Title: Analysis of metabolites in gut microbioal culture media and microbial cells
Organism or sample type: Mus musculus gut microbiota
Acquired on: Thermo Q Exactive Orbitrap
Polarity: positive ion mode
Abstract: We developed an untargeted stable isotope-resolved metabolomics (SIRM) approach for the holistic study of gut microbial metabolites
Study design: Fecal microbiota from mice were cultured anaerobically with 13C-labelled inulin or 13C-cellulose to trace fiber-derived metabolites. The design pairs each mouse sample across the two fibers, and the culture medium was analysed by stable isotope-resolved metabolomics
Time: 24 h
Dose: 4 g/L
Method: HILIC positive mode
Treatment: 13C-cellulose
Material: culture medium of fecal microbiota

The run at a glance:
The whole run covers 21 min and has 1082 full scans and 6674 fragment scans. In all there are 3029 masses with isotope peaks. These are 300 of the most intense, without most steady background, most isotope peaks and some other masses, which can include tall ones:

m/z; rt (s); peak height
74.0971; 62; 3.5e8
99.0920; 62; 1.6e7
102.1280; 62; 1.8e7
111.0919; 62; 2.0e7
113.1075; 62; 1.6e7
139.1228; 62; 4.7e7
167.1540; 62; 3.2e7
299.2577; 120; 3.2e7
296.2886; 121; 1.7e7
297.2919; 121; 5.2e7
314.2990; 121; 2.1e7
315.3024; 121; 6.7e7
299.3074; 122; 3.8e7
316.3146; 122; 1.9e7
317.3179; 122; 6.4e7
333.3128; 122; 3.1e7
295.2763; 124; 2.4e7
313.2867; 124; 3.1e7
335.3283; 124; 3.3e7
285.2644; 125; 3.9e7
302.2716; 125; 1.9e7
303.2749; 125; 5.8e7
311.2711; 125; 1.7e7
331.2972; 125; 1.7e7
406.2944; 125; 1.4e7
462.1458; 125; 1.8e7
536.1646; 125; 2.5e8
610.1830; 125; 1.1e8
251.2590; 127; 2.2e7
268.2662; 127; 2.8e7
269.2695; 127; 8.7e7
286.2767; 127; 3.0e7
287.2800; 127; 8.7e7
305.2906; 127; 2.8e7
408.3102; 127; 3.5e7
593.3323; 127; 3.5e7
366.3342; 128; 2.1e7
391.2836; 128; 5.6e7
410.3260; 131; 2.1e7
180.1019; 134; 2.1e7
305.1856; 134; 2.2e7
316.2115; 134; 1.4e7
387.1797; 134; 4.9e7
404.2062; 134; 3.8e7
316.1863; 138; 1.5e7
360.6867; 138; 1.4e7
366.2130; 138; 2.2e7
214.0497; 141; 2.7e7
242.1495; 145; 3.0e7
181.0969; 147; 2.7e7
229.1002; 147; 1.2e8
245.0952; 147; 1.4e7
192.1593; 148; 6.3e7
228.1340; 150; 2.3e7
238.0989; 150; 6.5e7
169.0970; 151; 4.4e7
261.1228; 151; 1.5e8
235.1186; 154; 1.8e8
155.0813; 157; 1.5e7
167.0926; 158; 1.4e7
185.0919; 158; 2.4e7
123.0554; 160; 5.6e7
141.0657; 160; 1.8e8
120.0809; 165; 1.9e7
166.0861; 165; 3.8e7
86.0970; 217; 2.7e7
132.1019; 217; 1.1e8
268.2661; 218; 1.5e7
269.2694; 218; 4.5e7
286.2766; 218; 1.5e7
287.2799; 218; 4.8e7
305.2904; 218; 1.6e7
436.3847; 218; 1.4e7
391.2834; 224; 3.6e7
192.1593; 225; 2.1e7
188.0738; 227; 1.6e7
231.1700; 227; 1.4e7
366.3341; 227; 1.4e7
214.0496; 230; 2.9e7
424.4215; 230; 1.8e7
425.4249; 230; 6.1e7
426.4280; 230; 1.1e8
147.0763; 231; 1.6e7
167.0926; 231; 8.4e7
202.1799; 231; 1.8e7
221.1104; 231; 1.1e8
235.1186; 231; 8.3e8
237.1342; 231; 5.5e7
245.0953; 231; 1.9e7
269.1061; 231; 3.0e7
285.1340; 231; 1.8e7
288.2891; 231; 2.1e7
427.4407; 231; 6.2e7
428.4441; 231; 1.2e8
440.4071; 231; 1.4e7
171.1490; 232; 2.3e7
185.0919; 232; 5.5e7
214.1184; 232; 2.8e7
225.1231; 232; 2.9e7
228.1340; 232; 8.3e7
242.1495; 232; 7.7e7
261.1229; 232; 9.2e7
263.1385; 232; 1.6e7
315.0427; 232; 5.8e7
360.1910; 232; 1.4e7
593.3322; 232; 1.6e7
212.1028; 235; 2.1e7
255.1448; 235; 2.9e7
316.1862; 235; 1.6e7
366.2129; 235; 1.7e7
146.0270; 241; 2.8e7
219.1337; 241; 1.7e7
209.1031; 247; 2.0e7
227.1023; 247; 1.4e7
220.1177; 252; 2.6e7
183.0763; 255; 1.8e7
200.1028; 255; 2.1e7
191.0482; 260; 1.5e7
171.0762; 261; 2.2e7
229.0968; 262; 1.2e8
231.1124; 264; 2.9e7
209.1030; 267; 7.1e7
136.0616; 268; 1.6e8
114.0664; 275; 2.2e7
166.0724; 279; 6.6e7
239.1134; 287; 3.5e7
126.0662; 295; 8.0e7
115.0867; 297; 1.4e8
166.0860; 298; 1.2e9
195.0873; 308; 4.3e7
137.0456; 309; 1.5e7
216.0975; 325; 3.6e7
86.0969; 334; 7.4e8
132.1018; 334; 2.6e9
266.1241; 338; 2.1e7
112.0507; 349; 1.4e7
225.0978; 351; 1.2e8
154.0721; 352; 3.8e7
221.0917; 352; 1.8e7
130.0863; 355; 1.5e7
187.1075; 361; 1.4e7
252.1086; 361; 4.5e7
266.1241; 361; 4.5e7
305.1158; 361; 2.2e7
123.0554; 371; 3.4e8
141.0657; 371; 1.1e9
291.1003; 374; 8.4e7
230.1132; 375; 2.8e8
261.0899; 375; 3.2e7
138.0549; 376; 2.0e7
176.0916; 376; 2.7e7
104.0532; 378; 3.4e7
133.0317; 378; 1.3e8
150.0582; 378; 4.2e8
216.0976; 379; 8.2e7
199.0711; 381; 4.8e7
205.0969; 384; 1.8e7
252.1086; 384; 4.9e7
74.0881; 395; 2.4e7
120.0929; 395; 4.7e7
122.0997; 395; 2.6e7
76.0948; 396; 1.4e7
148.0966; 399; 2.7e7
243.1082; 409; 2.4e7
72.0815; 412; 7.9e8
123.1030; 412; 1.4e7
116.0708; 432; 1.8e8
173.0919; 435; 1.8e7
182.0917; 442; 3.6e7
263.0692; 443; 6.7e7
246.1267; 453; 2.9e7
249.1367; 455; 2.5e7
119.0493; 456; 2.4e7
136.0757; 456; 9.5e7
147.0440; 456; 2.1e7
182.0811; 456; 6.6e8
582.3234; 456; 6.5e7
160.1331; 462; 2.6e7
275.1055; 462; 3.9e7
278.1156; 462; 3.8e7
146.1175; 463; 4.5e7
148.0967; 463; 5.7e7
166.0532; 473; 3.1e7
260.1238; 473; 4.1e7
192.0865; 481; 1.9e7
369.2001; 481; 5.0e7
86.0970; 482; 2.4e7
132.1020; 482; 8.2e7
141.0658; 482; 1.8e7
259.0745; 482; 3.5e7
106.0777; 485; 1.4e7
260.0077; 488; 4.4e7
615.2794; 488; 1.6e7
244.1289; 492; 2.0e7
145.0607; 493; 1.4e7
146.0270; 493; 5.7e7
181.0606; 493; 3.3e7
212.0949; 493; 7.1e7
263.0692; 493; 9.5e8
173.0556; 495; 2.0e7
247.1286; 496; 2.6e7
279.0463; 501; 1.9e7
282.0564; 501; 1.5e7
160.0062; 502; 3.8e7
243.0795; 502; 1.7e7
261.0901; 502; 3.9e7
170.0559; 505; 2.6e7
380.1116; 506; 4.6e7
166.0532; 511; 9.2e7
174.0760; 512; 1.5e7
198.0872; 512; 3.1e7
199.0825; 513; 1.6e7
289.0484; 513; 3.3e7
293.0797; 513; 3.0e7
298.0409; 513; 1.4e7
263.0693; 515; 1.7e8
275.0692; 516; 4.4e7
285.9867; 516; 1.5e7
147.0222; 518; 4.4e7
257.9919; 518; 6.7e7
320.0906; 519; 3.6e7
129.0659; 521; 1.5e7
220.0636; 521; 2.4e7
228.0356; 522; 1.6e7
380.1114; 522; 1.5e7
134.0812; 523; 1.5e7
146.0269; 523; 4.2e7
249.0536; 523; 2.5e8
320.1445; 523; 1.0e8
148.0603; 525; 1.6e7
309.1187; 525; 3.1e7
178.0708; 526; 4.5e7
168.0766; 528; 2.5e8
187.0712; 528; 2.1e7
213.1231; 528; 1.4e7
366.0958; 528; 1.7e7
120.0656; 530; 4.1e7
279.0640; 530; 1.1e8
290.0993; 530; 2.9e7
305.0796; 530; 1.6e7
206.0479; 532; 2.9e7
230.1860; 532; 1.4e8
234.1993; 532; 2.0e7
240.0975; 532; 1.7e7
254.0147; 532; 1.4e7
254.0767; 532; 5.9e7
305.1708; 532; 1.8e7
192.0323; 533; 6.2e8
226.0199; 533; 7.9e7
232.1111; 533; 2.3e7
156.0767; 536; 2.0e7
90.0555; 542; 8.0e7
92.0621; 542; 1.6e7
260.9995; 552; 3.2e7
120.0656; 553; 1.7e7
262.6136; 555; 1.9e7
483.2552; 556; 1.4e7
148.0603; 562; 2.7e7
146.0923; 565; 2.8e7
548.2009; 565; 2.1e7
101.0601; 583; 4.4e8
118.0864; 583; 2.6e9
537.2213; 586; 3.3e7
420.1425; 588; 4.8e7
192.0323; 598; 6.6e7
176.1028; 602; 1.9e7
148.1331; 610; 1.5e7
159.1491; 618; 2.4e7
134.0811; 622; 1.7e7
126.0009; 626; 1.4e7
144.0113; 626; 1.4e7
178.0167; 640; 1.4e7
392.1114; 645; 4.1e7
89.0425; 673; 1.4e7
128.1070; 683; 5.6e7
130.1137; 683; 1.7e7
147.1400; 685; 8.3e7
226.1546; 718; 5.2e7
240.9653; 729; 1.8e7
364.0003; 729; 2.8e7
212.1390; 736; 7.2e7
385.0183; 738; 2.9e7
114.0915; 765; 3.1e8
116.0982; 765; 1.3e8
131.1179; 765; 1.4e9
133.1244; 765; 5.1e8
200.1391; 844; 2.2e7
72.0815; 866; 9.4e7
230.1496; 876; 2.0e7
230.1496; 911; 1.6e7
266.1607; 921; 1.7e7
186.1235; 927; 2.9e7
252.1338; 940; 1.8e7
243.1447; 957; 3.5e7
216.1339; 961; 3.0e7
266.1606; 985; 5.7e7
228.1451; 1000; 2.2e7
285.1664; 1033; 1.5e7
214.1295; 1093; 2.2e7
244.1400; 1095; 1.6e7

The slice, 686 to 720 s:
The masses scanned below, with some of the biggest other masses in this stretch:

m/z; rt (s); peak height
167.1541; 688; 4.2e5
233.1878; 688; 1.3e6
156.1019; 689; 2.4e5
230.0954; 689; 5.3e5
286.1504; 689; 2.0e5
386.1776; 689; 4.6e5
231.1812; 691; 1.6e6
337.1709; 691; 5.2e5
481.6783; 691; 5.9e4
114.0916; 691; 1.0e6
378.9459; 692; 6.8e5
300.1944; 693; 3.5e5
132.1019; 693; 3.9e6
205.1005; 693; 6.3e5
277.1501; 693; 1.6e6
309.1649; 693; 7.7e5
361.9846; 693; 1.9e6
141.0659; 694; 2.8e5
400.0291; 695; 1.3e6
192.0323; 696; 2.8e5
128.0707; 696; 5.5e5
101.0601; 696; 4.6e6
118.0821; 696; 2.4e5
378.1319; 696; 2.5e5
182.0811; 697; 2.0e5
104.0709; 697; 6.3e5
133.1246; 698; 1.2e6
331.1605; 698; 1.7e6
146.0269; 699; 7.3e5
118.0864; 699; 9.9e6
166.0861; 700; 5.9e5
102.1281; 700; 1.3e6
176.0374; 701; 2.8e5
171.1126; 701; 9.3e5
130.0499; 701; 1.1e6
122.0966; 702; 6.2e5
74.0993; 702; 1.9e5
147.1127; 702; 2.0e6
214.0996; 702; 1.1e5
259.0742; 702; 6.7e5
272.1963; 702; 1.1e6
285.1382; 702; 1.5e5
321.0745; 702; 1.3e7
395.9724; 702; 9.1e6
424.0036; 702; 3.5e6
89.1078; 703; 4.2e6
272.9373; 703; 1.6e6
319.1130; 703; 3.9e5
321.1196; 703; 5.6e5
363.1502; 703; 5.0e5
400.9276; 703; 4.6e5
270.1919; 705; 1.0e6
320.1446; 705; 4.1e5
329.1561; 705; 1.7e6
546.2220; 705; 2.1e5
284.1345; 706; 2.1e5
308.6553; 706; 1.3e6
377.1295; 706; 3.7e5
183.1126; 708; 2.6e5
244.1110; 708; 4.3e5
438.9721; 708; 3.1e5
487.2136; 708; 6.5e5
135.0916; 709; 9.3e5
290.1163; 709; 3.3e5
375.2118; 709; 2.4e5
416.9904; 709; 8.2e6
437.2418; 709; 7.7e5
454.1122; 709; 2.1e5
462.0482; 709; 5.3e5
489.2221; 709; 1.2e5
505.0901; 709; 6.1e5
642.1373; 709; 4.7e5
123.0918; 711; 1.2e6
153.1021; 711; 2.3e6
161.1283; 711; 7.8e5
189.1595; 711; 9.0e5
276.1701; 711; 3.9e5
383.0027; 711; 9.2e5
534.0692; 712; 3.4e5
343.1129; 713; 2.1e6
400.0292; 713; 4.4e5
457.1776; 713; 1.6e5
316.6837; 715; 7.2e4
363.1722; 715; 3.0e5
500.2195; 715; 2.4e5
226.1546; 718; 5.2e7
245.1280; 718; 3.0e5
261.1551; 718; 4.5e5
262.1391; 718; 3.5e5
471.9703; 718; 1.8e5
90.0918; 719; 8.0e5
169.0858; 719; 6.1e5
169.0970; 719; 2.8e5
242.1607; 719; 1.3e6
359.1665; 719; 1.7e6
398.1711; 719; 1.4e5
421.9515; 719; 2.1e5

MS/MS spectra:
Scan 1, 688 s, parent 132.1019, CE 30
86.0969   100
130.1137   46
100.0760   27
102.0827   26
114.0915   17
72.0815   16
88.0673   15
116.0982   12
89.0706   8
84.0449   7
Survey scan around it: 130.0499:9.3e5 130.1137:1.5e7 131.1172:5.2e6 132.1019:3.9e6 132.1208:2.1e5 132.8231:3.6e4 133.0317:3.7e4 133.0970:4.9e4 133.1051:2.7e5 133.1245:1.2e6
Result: Ion C6H14NO2+, likely [M+H]+ of C6H13NO2; structure open.
Fragment ions: 114.0915 = C6H12NO+ loss of H2O | 100.0760 = C5H10NO+ loss of CH4O | 86.0969 = C5H12N+ loss of CH2O2 | 84.0449 = C4H6NO+ | 72.0815 = C4H10N+ loss of C2H4O2

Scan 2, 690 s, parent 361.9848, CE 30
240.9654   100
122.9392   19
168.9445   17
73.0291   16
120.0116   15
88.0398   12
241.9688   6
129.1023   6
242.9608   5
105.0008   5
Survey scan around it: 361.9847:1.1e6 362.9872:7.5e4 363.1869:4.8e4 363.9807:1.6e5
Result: Fragments with one fitting formula: 88.0398 C3H6NO2+, 73.0291 C3H5O2+.

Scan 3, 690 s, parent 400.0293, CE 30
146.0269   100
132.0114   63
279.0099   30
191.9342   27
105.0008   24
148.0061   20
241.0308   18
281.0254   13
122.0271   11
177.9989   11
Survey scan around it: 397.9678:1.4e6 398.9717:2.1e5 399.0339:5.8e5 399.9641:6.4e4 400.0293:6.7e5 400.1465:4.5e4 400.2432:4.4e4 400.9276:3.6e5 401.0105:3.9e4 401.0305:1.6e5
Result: Ion C11H18N3O7S3+, likely [M+H]+ of C11H17N3O7S3; structure open. A better scan would help confirm this.
Fragment ions: 281.0254 = C8H13N2O5S2+ | 279.0099 = C8H11N2O5S2+ | 241.0308 = C6H13N2O4S2+ | 148.0061 = C4H6NO3S+ | 146.0269 = C5H8NO2S+ | 132.0114 = C4H6NO2S+ | 122.0271 = C3H8NO2S+ | 105.0008 = C3H5O2S+
Structure candidates for C11H17N3O7S3 [M+H]+, most likely first: NC(CSSCC(NC(=O)C1CSC(C(=O)O)N1)C(=O)O)C(=O)O (in silico) (0.10) | something else (0.90)

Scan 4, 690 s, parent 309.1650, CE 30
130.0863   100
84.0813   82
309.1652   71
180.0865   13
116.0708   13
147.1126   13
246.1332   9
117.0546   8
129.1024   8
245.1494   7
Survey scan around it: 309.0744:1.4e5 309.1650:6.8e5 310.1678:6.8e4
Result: Ion C12H25N2O7+, likely [M+H]+ of C12H24N2O7; structure open.
Fragment ions: 309.1652 = C12H25N2O7+ (precursor) | 246.1332 = C11H20NO5+ loss of CH5NO2 | 245.1494 = C11H21N2O4+ loss of CH2O2 + H2O | 180.0865 = C6H14NO5+ | 147.1126 = C6H15N2O2+ | 130.0863 = C6H12NO2+ | 129.1024 = C6H13N2O+ | 117.0546 = C5H9O3+ | 116.0708 = C5H10NO2+ | 84.0813 = C5H10N+

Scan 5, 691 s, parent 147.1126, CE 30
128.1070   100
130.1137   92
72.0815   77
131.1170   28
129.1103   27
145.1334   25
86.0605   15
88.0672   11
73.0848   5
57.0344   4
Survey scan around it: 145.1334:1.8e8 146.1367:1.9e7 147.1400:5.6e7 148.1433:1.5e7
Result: Composition C6H15N2O2+; not identified further. Much of the strong signal is not assigned to this ion. The spectrum may be mixed.

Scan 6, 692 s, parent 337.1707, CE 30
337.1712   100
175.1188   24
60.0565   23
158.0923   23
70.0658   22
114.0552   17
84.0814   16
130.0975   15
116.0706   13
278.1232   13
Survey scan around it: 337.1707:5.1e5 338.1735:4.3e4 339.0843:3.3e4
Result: Ion C12H25N4O7+, likely [M+H]+ of C12H24N4O7; structure open.
Fragment ions: 337.1712 = C12H25N4O7+ (precursor) | 278.1232 = C11H20NO7+ loss of CH5N3 | 175.1188 = C6H15N4O2+ | 158.0923 = C6H12N3O2+ | 130.0975 = C5H12N3O+ | 116.0706 = C5H10NO2+ | 114.0552 = C5H8NO2+ | 84.0814 = C5H10N+ | 70.0658 = C4H8N+

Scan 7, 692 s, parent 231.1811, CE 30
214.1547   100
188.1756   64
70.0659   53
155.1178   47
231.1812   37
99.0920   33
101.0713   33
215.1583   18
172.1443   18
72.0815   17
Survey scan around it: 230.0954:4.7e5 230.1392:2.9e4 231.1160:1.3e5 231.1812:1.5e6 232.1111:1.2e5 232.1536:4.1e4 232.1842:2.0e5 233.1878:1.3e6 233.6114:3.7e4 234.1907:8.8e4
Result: Ion C10H23N4O2+, likely [M+H]+ of C10H22N4O2; structure open. Class: Carboximidic acids and derivatives.
Fragment ions: 231.1812 = C10H23N4O2+ (precursor) | 214.1547 = C10H20N3O2+ loss of NH3 | 188.1756 = C9H22N3O+ loss of HNCO | 172.1443 = C8H18N3O+ loss of C2H5NO | 155.1178 = C8H15N2O+ loss of C2H8N2O | 101.0713 = C4H9N2O+ | 99.0920 = C5H11N2+ | 72.0815 = C4H10N+ | 70.0659 = C4H8N+

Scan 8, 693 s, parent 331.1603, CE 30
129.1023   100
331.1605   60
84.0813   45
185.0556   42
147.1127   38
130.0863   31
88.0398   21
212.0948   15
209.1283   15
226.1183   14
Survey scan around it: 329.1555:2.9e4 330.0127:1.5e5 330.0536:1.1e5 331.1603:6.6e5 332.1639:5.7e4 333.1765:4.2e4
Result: Ion C13H23N4O6+, likely [M+H]+ of C13H22N4O6; structure open.
Fragment ions: 331.1605 = C13H23N4O6+ (precursor) | 226.1183 = C10H16N3O3+ | 209.1283 = C11H17N2O2+ | 185.0556 = C7H9N2O4+ | 147.1127 = C6H15N2O2+ | 130.0863 = C6H12NO2+ | 129.1023 = C6H13N2O+ | 88.0398 = C3H6NO2+ | 84.0813 = C5H10N+

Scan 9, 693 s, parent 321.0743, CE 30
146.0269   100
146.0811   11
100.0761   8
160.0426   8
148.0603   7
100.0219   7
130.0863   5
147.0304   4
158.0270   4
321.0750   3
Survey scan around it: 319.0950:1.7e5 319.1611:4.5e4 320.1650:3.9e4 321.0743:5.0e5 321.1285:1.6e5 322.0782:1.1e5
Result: Ion C11H17N2O7S+, likely [M+H]+ of C11H16N2O7S; structure open.
Fragment ions: 321.0750 = C11H17N2O7S+ (precursor) | 160.0426 = C6H10NO2S+ | 148.0603 = C5H10NO4+ | 146.0811 = C6H12NO3+ | 146.0269 = C5H8NO2S+ | 130.0863 = C6H12NO2+ | 100.0761 = C5H10NO+ | 100.0219 = C4H6NS+
Structure candidates for C11H16N2O7S [M+H]+, most likely first: CC1(C(=O)NC(CCC(=O)O)C(=O)O)NC(C(=O)O)CS1 (in silico) (0.11) | O=C(O)CCC(NC(=O)C1CSCC(C(=O)O)N1)C(=O)O (in silico) (0.06) | something else (0.83)

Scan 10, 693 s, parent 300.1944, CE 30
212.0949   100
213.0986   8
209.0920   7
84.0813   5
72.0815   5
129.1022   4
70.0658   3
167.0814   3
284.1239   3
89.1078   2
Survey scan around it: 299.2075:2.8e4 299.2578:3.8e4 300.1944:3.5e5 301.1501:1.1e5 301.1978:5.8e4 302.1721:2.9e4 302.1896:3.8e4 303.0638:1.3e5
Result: Fragments with one fitting formula: 84.0813 C5H10N+, 72.0815 C4H10N+.

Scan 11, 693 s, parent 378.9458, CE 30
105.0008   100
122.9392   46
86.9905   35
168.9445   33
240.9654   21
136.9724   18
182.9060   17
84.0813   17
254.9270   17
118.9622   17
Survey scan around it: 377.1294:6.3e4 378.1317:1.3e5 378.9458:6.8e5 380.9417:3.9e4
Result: Fragments with one fitting formula: 84.0813 C5H10N+. Often a marker: 84.0813 (lysine or pipecolate immonium); isomers are possible.

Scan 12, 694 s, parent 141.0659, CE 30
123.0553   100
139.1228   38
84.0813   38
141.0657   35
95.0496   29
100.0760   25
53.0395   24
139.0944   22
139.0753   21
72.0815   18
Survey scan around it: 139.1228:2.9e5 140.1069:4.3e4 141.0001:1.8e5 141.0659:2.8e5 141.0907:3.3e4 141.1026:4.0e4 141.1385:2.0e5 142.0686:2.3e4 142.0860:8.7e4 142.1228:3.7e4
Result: Ion C6H9N2O2+, likely [M+H]+ of C6H8N2O2; structure open. The spectrum may be mixed.

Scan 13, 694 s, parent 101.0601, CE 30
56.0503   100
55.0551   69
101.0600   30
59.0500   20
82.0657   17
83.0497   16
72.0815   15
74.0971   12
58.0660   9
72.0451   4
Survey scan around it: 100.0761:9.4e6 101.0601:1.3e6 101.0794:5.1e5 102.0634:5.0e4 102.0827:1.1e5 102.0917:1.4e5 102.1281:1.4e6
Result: Ion C5H9O2+, likely [M+H]+ of C5H8O2; structure open.

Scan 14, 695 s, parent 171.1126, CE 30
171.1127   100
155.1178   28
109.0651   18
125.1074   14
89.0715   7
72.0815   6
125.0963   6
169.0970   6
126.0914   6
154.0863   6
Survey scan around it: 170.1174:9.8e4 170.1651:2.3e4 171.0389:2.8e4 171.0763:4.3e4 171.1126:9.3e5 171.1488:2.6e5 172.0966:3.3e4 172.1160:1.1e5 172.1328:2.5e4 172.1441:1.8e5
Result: Ion C8H15N2O2+, likely [M+H]+ of C8H14N2O2; structure open.
Fragment ions: 171.1127 = C8H15N2O2+ (precursor) | 154.0863 = C8H12NO2+ loss of NH3 | 126.0914 = C7H12NO+ loss of CH3NO | 125.1074 = C7H13N2+ loss of CH2O2 | 109.0651 = C7H9O+ loss of CH6N2O | 89.0715 = C3H9N2O+ loss of C5H6O | 72.0815 = C4H10N+ loss of C4H5NO2

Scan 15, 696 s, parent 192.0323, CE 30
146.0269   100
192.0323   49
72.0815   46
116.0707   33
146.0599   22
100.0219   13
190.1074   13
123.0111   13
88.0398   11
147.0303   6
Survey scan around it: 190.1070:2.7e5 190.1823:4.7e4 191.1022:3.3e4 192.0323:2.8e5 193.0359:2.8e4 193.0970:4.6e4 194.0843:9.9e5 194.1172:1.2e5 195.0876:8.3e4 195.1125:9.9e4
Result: Ion C6H10NO4S+, likely [M+H]+ of C6H9NO4S; structure open.
Fragment ions: 192.0323 = C6H10NO4S+ (precursor) | 146.0269 = C5H8NO2S+ loss of CH2O2 | 123.0111 = C3H7O3S+ loss of C3H3NO | 116.0707 = C5H10NO2+ loss of CO2S | 100.0219 = C4H6NS+ loss of C2H4O4 | 88.0398 = C3H6NO2+ | 72.0815 = C4H10N+
Structure candidates for C6H9NO4S [M+H]+, most likely first: thiomorpholine-3,5-dicarboxylic acid, O=C(O)C1CSCC(C(=O)O)N1 (0.14) | 2-methyl-1,3-thiazolidine-2,4-dicarboxylic acid, CC1(C(=O)O)NC(C(=O)O)CS1 (0.09) | 2-(carboxymethyl)-1,3-thiazolidine-4-carboxylic acid, O=C(O)CC1NC(C(=O)O)CS1 (0.05) | something else (0.72)

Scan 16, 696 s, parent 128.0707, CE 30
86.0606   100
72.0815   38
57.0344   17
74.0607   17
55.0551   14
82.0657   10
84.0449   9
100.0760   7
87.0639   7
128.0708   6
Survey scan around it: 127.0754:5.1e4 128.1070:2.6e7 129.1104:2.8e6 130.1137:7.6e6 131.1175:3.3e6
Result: Ion C6H10NO2+, likely [M+H]+ of C6H9NO2; structure open. The spectrum may be mixed.
Fragment ions: 128.0708 = C6H10NO2+ (precursor) | 100.0760 = C5H10NO+ loss of CO | 86.0606 = C4H8NO+ loss of C2H2O | 84.0449 = C4H6NO+ loss of C2H4O | 82.0657 = C5H8N+ loss of CH2O2 | 74.0607 = C3H8NO+ loss of C3H2O | 72.0815 = C4H10N+ loss of C2O2 | 57.0344 = C3H5O+ loss of C3H5NO | 55.0551 = C4H7+ loss of C2H3NO2

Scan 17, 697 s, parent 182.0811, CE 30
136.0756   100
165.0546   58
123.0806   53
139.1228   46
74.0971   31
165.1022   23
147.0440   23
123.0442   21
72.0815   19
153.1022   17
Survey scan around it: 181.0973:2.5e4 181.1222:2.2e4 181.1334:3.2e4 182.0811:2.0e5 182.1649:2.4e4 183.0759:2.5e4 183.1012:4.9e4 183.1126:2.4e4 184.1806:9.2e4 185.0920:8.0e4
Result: Tentatively Tyrosine, NC(Cc1ccc(O)cc1)C(=O)O or a related isomer (C9H11NO3, [M+H]+).
Fragment ions: 165.0546 = C9H9O3+ loss of NH3 | 147.0440 = C9H7O2+ loss of H2O + NH3 | 136.0756 = C8H10NO+ loss of CH2O2 | 123.0806 = C8H11O+ loss of CHNO2 | 123.0442 = C7H7O2+ loss of C2H5NO
Structure candidates for C9H11NO3 [M+H]+, most likely first: Tyrosine, NC(Cc1ccc(O)cc1)C(=O)O (0.41) | something else (0.59)

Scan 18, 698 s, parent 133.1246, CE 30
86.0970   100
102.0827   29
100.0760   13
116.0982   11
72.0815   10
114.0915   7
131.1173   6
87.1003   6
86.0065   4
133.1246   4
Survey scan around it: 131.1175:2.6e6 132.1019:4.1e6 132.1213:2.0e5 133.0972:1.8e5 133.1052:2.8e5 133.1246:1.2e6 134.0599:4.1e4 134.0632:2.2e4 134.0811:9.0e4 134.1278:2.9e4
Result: Composition C6H15N2O+; not identified further. What was isolated is the M+2 isotope of that ion.

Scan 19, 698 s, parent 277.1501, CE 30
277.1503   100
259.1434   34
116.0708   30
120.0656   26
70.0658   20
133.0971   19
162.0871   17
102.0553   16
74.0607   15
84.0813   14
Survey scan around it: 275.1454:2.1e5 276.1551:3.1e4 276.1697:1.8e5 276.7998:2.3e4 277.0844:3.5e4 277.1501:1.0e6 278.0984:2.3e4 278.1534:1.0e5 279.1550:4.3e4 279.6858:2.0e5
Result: Ion C10H21N4O5+, likely [M+H]+ of C10H20N4O5; structure open.
Fragment ions: 162.0871 = C5H12N3O3+ | 133.0971 = C5H13N2O2+ | 120.0656 = C4H10NO3+ | 116.0708 = C5H10NO2+ | 102.0553 = C4H8NO2+ | 84.0813 = C5H10N+ | 74.0607 = C3H8NO+ | 70.0658 = C4H8N+
Structure candidates for C10H20N4O5 [M+H]+, most likely first: CC(O)C(NC(N)=NCCCC(N)C(=O)O)C(=O)O (in silico) (0.21) | something else (0.79)

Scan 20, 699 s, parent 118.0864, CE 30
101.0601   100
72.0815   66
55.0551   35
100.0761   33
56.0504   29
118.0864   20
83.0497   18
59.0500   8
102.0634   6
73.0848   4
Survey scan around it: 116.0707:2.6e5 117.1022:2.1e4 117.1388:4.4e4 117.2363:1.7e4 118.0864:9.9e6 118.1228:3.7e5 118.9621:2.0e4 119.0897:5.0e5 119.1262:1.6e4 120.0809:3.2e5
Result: Level 3: C5H11NO2 | [M+H]+ | 5-aminopentanoate or isomer | NCCCCC(=O)O Alternative with the same formula: 3-Amino-2,2-dimethylpropanoic acid (CC(C)(CN)C(=O)O).
Fragment ions: 118.0864 = C5H12NO2+ (precursor) | 101.0601 = C5H9O2+ loss of NH3 | 100.0761 = C5H10NO+ loss of H2O | 83.0497 = C5H7O+ loss of H2O + NH3 | 72.0815 = C4H10N+ loss of CH2O2 | 59.0500 = C3H7O+ loss of C2H5NO | 56.0504 = C3H6N+ loss of C2H6O2 | 55.0551 = C4H7+ loss of CH5NO2

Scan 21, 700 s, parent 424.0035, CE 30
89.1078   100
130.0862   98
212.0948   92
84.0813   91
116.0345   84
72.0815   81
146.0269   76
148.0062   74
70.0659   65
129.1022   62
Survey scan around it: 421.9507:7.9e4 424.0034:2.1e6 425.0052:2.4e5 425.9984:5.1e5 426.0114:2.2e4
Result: Fragments with one fitting formula: 116.0345 C4H6NO3+, 89.1078 C4H13N2+, 84.0813 C5H10N+, 72.0815 C4H10N+, 70.0659 C4H8N+. Often a marker: 84.0813 (lysine or pipecolate immonium), 70.0659 (proline immonium); isomers are possible. Formula candidates: C12H15N3O8PS2+ 0.11.

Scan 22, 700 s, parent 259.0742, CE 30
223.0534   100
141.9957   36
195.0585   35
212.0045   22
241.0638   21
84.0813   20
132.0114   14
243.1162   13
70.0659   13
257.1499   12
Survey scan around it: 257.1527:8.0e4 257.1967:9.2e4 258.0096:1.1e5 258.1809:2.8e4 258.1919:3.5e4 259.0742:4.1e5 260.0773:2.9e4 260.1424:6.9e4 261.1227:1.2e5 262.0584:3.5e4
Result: Formula only (level 4): C10H14N2O4S, [M+H]+.
Fragment ions: 241.0638 = C10H13N2O3S+ loss of H2O | 223.0534 = C10H11N2O2S+ loss of 2 H2O | 195.0585 = C9H11N2OS+ loss of CH2O2 + H2O | 141.9957 = C5H4NO2S+ | 132.0114 = C4H6NO2S+ | 84.0813 = C5H10N+ | 70.0659 = C4H8N+

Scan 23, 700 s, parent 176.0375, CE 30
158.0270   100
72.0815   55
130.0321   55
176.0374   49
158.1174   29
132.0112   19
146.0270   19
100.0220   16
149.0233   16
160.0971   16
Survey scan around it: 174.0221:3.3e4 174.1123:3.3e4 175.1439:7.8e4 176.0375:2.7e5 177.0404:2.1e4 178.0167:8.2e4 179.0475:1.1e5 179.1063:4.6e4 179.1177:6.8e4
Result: Ion formula probably C6H10NO3S+.
Fragment ions: 176.0374 = C6H10NO3S+ (precursor) | 158.0270 = C6H8NO2S+ loss of H2O | 146.0270 = C5H8NO2S+ loss of CH2O | 132.0112 = C4H6NO2S+ loss of C2H4O | 130.0321 = C5H8NOS+ loss of CH2O2 | 100.0220 = C4H6NS+ loss of C2H4O3 | 72.0815 = C4H10N+

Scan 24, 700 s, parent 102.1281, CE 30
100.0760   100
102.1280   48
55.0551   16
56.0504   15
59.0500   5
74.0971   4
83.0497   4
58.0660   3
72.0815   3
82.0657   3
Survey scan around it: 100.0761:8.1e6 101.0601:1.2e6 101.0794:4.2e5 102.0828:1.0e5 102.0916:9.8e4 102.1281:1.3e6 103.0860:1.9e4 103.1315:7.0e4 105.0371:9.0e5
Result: Ion formula probably C6H16N+. The call may need more than this one scan. Much of the strong signal is not assigned to this ion.

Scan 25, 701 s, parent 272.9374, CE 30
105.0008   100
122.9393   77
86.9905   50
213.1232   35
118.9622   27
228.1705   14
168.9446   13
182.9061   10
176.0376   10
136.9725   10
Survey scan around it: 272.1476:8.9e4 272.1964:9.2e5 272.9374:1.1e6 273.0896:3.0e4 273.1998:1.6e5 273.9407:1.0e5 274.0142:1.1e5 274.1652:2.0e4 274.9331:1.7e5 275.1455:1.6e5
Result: Formula candidates: C5H7O7P2S+ 0.08. The spectrum may be mixed.

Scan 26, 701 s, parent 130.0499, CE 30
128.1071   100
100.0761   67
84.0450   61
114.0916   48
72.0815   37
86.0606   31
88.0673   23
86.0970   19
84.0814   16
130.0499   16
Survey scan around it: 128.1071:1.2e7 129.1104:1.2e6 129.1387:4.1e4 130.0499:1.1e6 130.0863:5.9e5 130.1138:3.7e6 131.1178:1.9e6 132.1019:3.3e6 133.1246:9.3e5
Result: Composition C5H8NO3+; not identified further. A better scan would help confirm this. Much of the strong signal is not assigned to this ion. The spectrum may be mixed.

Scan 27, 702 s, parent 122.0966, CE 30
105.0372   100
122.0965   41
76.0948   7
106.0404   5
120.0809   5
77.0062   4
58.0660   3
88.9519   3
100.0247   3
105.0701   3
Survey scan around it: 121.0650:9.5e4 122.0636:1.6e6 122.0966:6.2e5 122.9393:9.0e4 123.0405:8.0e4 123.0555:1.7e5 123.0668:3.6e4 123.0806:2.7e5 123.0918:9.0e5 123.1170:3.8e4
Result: Ion formula probably C8H12N+. This ion alone may not settle the call. Much of the strong signal is not assigned to this ion. The spectrum may be mixed.

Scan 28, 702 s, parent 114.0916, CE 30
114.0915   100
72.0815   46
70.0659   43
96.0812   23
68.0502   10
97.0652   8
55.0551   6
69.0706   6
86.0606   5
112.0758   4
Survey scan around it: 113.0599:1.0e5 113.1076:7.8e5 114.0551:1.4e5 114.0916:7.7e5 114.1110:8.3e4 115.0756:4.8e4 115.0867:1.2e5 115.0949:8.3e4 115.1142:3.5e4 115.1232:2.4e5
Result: Composition C6H12NO+; not identified further.
Fragment ions: 114.0915 = C6H12NO+ (precursor) | 97.0652 = C6H9O+ loss of NH3 | 96.0812 = C6H10N+ loss of H2O | 86.0606 = C4H8NO+ loss of C2H4 | 72.0815 = C4H10N+ loss of C2H2O | 70.0659 = C4H8N+ loss of C2H4O | 69.0706 = C5H9+ loss of CH3NO | 68.0502 = C4H6N+ loss of C2H6O | 55.0551 = C4H7+ loss of C2H5NO

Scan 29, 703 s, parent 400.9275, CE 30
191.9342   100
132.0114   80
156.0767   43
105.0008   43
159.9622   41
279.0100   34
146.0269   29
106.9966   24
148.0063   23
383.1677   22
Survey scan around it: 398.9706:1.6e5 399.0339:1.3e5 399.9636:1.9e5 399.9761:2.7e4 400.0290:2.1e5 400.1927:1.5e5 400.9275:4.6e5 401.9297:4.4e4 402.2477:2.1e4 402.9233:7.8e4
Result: Fragments with one fitting formula: 156.0767 C6H10N3O2+.

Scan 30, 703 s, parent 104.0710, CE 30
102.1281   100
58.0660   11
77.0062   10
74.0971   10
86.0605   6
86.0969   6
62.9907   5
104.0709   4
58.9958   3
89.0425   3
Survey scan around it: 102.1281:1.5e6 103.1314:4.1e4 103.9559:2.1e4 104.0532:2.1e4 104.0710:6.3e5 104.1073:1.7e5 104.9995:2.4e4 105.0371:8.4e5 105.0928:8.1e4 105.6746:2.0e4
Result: Ion formula probably C4H10NO2+. Much of the strong signal is not assigned to this ion.

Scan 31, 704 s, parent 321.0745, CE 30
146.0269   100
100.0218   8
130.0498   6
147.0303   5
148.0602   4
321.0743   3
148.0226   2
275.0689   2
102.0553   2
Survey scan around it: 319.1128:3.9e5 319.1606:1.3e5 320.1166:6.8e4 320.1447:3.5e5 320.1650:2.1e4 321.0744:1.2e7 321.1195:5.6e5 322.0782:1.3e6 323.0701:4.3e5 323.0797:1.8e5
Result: Ion C11H17N2O7S+, likely [M+H]+ of C11H16N2O7S; structure open.
Fragment ions: 321.0743 = C11H17N2O7S+ (precursor) | 148.0602 = C5H10NO4+ | 146.0269 = C5H8NO2S+ | 130.0498 = C5H8NO3+ | 100.0218 = C4H6NS+
Structure candidates for C11H16N2O7S [M+H]+, most likely first: CC1(C(=O)NC(CCC(=O)O)C(=O)O)NC(C(=O)O)CS1 (in silico) (0.11) | O=C(O)CCC(NC(=O)C1CSCC(C(=O)O)N1)C(=O)O (in silico) (0.06) | something else (0.83)

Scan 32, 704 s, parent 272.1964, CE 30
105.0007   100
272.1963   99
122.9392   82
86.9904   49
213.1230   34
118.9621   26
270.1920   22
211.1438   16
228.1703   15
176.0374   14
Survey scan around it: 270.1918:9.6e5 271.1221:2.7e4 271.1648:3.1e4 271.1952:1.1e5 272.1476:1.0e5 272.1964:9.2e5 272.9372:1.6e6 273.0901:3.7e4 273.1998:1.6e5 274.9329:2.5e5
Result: Neutral losses: C3H9N to 213.1230. The spectrum may be mixed.

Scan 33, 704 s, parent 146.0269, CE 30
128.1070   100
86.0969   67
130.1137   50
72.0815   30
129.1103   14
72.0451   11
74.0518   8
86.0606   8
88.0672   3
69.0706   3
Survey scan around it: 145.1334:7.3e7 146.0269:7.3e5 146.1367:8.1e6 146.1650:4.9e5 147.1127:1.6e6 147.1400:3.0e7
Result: Ion formula probably C5H8NO2S+. The call may need more than this one scan. Much of the strong signal is not assigned to this ion. The spectrum may be mixed.

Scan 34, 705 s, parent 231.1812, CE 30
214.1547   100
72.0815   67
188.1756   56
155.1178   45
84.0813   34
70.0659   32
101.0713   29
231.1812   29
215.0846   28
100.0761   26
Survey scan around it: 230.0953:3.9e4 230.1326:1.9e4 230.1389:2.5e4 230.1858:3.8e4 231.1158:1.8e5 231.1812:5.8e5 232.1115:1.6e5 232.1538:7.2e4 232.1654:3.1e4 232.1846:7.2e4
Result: Ion C10H23N4O2+, likely [M+H]+ of C10H22N4O2; structure open. Class: Carboximidic acids and derivatives.
Fragment ions: 231.1812 = C10H23N4O2+ (precursor) | 214.1547 = C10H20N3O2+ loss of NH3 | 188.1756 = C9H22N3O+ loss of HNCO | 155.1178 = C8H15N2O+ loss of C2H8N2O | 101.0713 = C4H9N2O+ | 100.0761 = C5H10NO+ | 84.0813 = C5H10N+ | 72.0815 = C4H10N+ | 70.0659 = C4H8N+

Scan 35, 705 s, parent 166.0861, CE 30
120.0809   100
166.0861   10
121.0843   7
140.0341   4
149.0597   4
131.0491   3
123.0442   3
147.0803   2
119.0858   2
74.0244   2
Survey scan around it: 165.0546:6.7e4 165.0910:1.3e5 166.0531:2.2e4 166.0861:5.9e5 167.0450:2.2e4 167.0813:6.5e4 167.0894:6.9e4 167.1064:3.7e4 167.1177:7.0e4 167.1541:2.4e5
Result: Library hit: Phenylalanine; C9H11NO2; [M+H]+; NC(Cc1ccccc1)C(=O)O.
Fragment ions: 166.0861 = C9H12NO2+ (precursor) | 149.0597 = C9H9O2+ loss of NH3 | 131.0491 = C9H7O+ loss of H2O + NH3 | 120.0809 = C8H10N+ loss of CH2O2

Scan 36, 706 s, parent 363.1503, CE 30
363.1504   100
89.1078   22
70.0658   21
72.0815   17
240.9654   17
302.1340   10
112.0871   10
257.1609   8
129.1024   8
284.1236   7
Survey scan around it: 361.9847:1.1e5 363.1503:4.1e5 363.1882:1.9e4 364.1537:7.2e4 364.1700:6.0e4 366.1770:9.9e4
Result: Formula candidates: C13H23N4O8+ 0.71. The first would be C13H22N4O8 as [M+H]+. If C13H23N4O8+: peaks explained: 302.1340 C12H20N3O6+, 284.1236 C12H18N3O5+, 257.1609 C11H21N4O3+, 129.1024 C6H13N2O+, 112.0871 C5H10N3+, 89.1078 C4H13N2+, 72.0815 C4H10N+, 70.0658 C4H8N+.

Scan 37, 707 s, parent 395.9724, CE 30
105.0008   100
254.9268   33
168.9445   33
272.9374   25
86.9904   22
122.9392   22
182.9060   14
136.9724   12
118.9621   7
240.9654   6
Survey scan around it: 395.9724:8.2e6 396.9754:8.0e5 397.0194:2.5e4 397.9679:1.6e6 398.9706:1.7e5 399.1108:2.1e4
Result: Likely inorganic or metal-containing ion.

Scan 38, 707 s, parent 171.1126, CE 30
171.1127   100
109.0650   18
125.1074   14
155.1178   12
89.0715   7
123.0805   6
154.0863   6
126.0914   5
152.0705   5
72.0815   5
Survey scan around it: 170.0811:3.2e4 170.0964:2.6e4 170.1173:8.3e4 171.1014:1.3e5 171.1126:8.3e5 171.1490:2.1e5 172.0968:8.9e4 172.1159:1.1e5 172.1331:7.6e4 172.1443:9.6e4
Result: Composition C8H15N2O2+; not identified further.
Fragment ions: 171.1127 = C8H15N2O2+ (precursor) | 154.0863 = C8H12NO2+ loss of NH3 | 126.0914 = C7H12NO+ loss of CH3NO | 125.1074 = C7H13N2+ loss of CH2O2 | 109.0650 = C7H9O+ loss of CH6N2O | 89.0715 = C3H9N2O+ loss of C5H6O | 72.0815 = C4H10N+ loss of C4H5NO2

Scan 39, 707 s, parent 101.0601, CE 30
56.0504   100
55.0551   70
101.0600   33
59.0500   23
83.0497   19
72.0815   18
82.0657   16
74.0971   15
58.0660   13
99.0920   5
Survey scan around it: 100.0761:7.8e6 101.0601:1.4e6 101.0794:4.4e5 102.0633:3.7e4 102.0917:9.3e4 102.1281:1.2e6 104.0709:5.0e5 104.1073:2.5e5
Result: Ion C5H9O2+, likely [M+H]+ of C5H8O2; structure open.

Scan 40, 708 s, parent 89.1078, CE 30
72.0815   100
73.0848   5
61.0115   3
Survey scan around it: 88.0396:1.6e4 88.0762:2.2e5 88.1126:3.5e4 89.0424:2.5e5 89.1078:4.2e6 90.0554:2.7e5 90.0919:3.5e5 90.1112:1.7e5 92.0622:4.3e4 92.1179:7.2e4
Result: Ion C4H13N2+, likely [M+H]+ of C4H12N2; structure open. Class: Organonitrogen compounds.
Fragment ions: 72.0815 = C4H10N+ loss of NH3
Structure candidates for C4H12N2 [M+H]+, most likely first: Putrescine, NCCCCN (0.16) | 1,1-Dimethylethylenediamine, CN(C)CCN (0.05) | N-Ethylethylenediamine, CCNCCN (0.03) | something else (0.76)

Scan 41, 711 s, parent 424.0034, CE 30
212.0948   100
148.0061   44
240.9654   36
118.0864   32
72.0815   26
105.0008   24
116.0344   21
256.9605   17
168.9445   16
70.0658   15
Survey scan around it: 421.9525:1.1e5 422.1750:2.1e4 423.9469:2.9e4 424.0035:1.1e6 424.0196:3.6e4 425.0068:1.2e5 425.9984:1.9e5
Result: Fragments with one fitting formula: 118.0864 C5H12NO2+, 116.0344 C4H6NO3+, 72.0815 C4H10N+, 70.0658 C4H8N+. Often a marker: 70.0658 (proline immonium); isomers are possible. Formula candidates: C12H15N3O8PS2+ 0.19.

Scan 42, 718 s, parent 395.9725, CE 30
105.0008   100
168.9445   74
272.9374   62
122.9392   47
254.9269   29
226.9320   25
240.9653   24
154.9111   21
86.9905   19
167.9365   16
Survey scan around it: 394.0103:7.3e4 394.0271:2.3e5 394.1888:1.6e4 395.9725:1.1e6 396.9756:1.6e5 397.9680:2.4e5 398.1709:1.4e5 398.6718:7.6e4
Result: Likely inorganic or metal-containing ion.

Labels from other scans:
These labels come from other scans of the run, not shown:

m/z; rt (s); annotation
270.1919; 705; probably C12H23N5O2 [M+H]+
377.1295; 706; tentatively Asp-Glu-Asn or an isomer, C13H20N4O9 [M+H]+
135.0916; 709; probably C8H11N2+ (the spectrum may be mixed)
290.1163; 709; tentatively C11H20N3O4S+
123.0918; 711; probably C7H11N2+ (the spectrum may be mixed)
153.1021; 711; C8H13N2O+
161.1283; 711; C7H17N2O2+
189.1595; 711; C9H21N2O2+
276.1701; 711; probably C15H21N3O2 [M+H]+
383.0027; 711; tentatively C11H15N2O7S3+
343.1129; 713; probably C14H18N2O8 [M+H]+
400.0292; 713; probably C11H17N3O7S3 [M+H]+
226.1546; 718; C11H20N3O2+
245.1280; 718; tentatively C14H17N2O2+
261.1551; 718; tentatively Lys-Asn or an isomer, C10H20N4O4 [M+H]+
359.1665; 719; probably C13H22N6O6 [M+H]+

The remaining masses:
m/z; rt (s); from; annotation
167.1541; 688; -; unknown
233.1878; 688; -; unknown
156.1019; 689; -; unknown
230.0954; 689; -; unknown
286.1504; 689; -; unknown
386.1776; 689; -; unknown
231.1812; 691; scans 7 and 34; probably C10H22N4O2 [M+H]+
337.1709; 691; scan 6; probably C12H24N4O7 [M+H]+
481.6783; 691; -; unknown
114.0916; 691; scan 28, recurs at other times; C6H12NO+ (perhaps background, or a peak's tail)
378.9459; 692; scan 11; unknown
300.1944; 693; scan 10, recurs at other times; unknown (perhaps background, or a peak's tail)
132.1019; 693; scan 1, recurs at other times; probably C6H13NO2 [M+H]+ (perhaps background, or a peak's tail)
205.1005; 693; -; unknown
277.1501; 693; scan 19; probably C10H20N4O5 [M+H]+
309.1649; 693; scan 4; probably C12H24N2O7 [M+H]+
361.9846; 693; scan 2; unknown
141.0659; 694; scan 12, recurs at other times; probably C6H8N2O2 [M+H]+ (the spectrum may be mixed) (perhaps background, or a peak's tail)
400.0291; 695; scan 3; probably C11H17N3O7S3 [M+H]+
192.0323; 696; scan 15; probably C6H9NO4S [M+H]+
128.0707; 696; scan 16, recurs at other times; probably C6H9NO2 [M+H]+ (the spectrum may be mixed) (perhaps background, or a peak's tail)
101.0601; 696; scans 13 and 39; probably C5H8O2 [M+H]+
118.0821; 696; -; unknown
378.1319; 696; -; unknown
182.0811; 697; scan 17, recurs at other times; tentatively Tyrosine or an isomer, C9H11NO3 [M+H]+ (perhaps background, or a peak's tail)
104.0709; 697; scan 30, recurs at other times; tentatively C4H10NO2+ (the spectrum may be mixed) (perhaps background, or a peak's tail)
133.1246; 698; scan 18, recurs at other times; perhaps an isotope peak of C6H15N2O+ (perhaps background, or a peak's tail)
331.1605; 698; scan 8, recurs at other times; probably C13H22N4O6 [M+H]+ (perhaps background, or a peak's tail)
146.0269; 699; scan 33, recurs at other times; tentatively C5H8NO2S+ (the spectrum may be mixed) (perhaps background, or a peak's tail)
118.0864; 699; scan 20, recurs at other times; tentatively 5-aminopentanoate or an isomer, C5H11NO2 [M+H]+ (perhaps background, or a peak's tail)
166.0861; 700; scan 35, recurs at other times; putatively Phenylalanine, C9H11NO2 [M+H]+ (perhaps background, or a peak's tail)
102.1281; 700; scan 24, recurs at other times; tentatively C6H16N+ (the spectrum may be mixed) (perhaps background, or a peak's tail)
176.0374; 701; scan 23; tentatively C6H10NO3S+
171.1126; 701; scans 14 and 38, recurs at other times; probably C8H14N2O2 [M+H]+ (perhaps background, or a peak's tail)
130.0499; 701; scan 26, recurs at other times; probably C5H8NO3+ (the spectrum may be mixed) (perhaps background, or a peak's tail)
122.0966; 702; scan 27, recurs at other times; tentatively C8H12N+ (the spectrum may be mixed) (perhaps background, or a peak's tail)
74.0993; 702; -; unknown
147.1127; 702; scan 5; probably C6H15N2O2+ (the spectrum may be mixed)
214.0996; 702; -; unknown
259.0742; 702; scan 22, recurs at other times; probably C10H14N2O4S [M+H]+ (perhaps background, or a peak's tail)
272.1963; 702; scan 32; unknown
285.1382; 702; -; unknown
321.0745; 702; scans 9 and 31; probably C11H16N2O7S [M+H]+
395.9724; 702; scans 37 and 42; probably an inorganic or metal-containing ion
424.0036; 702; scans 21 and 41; unknown
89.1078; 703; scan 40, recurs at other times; probably C4H12N2 [M+H]+ (perhaps background, or a peak's tail)
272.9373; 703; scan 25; unknown
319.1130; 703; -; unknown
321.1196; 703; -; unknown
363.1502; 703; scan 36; unknown
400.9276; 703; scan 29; unknown
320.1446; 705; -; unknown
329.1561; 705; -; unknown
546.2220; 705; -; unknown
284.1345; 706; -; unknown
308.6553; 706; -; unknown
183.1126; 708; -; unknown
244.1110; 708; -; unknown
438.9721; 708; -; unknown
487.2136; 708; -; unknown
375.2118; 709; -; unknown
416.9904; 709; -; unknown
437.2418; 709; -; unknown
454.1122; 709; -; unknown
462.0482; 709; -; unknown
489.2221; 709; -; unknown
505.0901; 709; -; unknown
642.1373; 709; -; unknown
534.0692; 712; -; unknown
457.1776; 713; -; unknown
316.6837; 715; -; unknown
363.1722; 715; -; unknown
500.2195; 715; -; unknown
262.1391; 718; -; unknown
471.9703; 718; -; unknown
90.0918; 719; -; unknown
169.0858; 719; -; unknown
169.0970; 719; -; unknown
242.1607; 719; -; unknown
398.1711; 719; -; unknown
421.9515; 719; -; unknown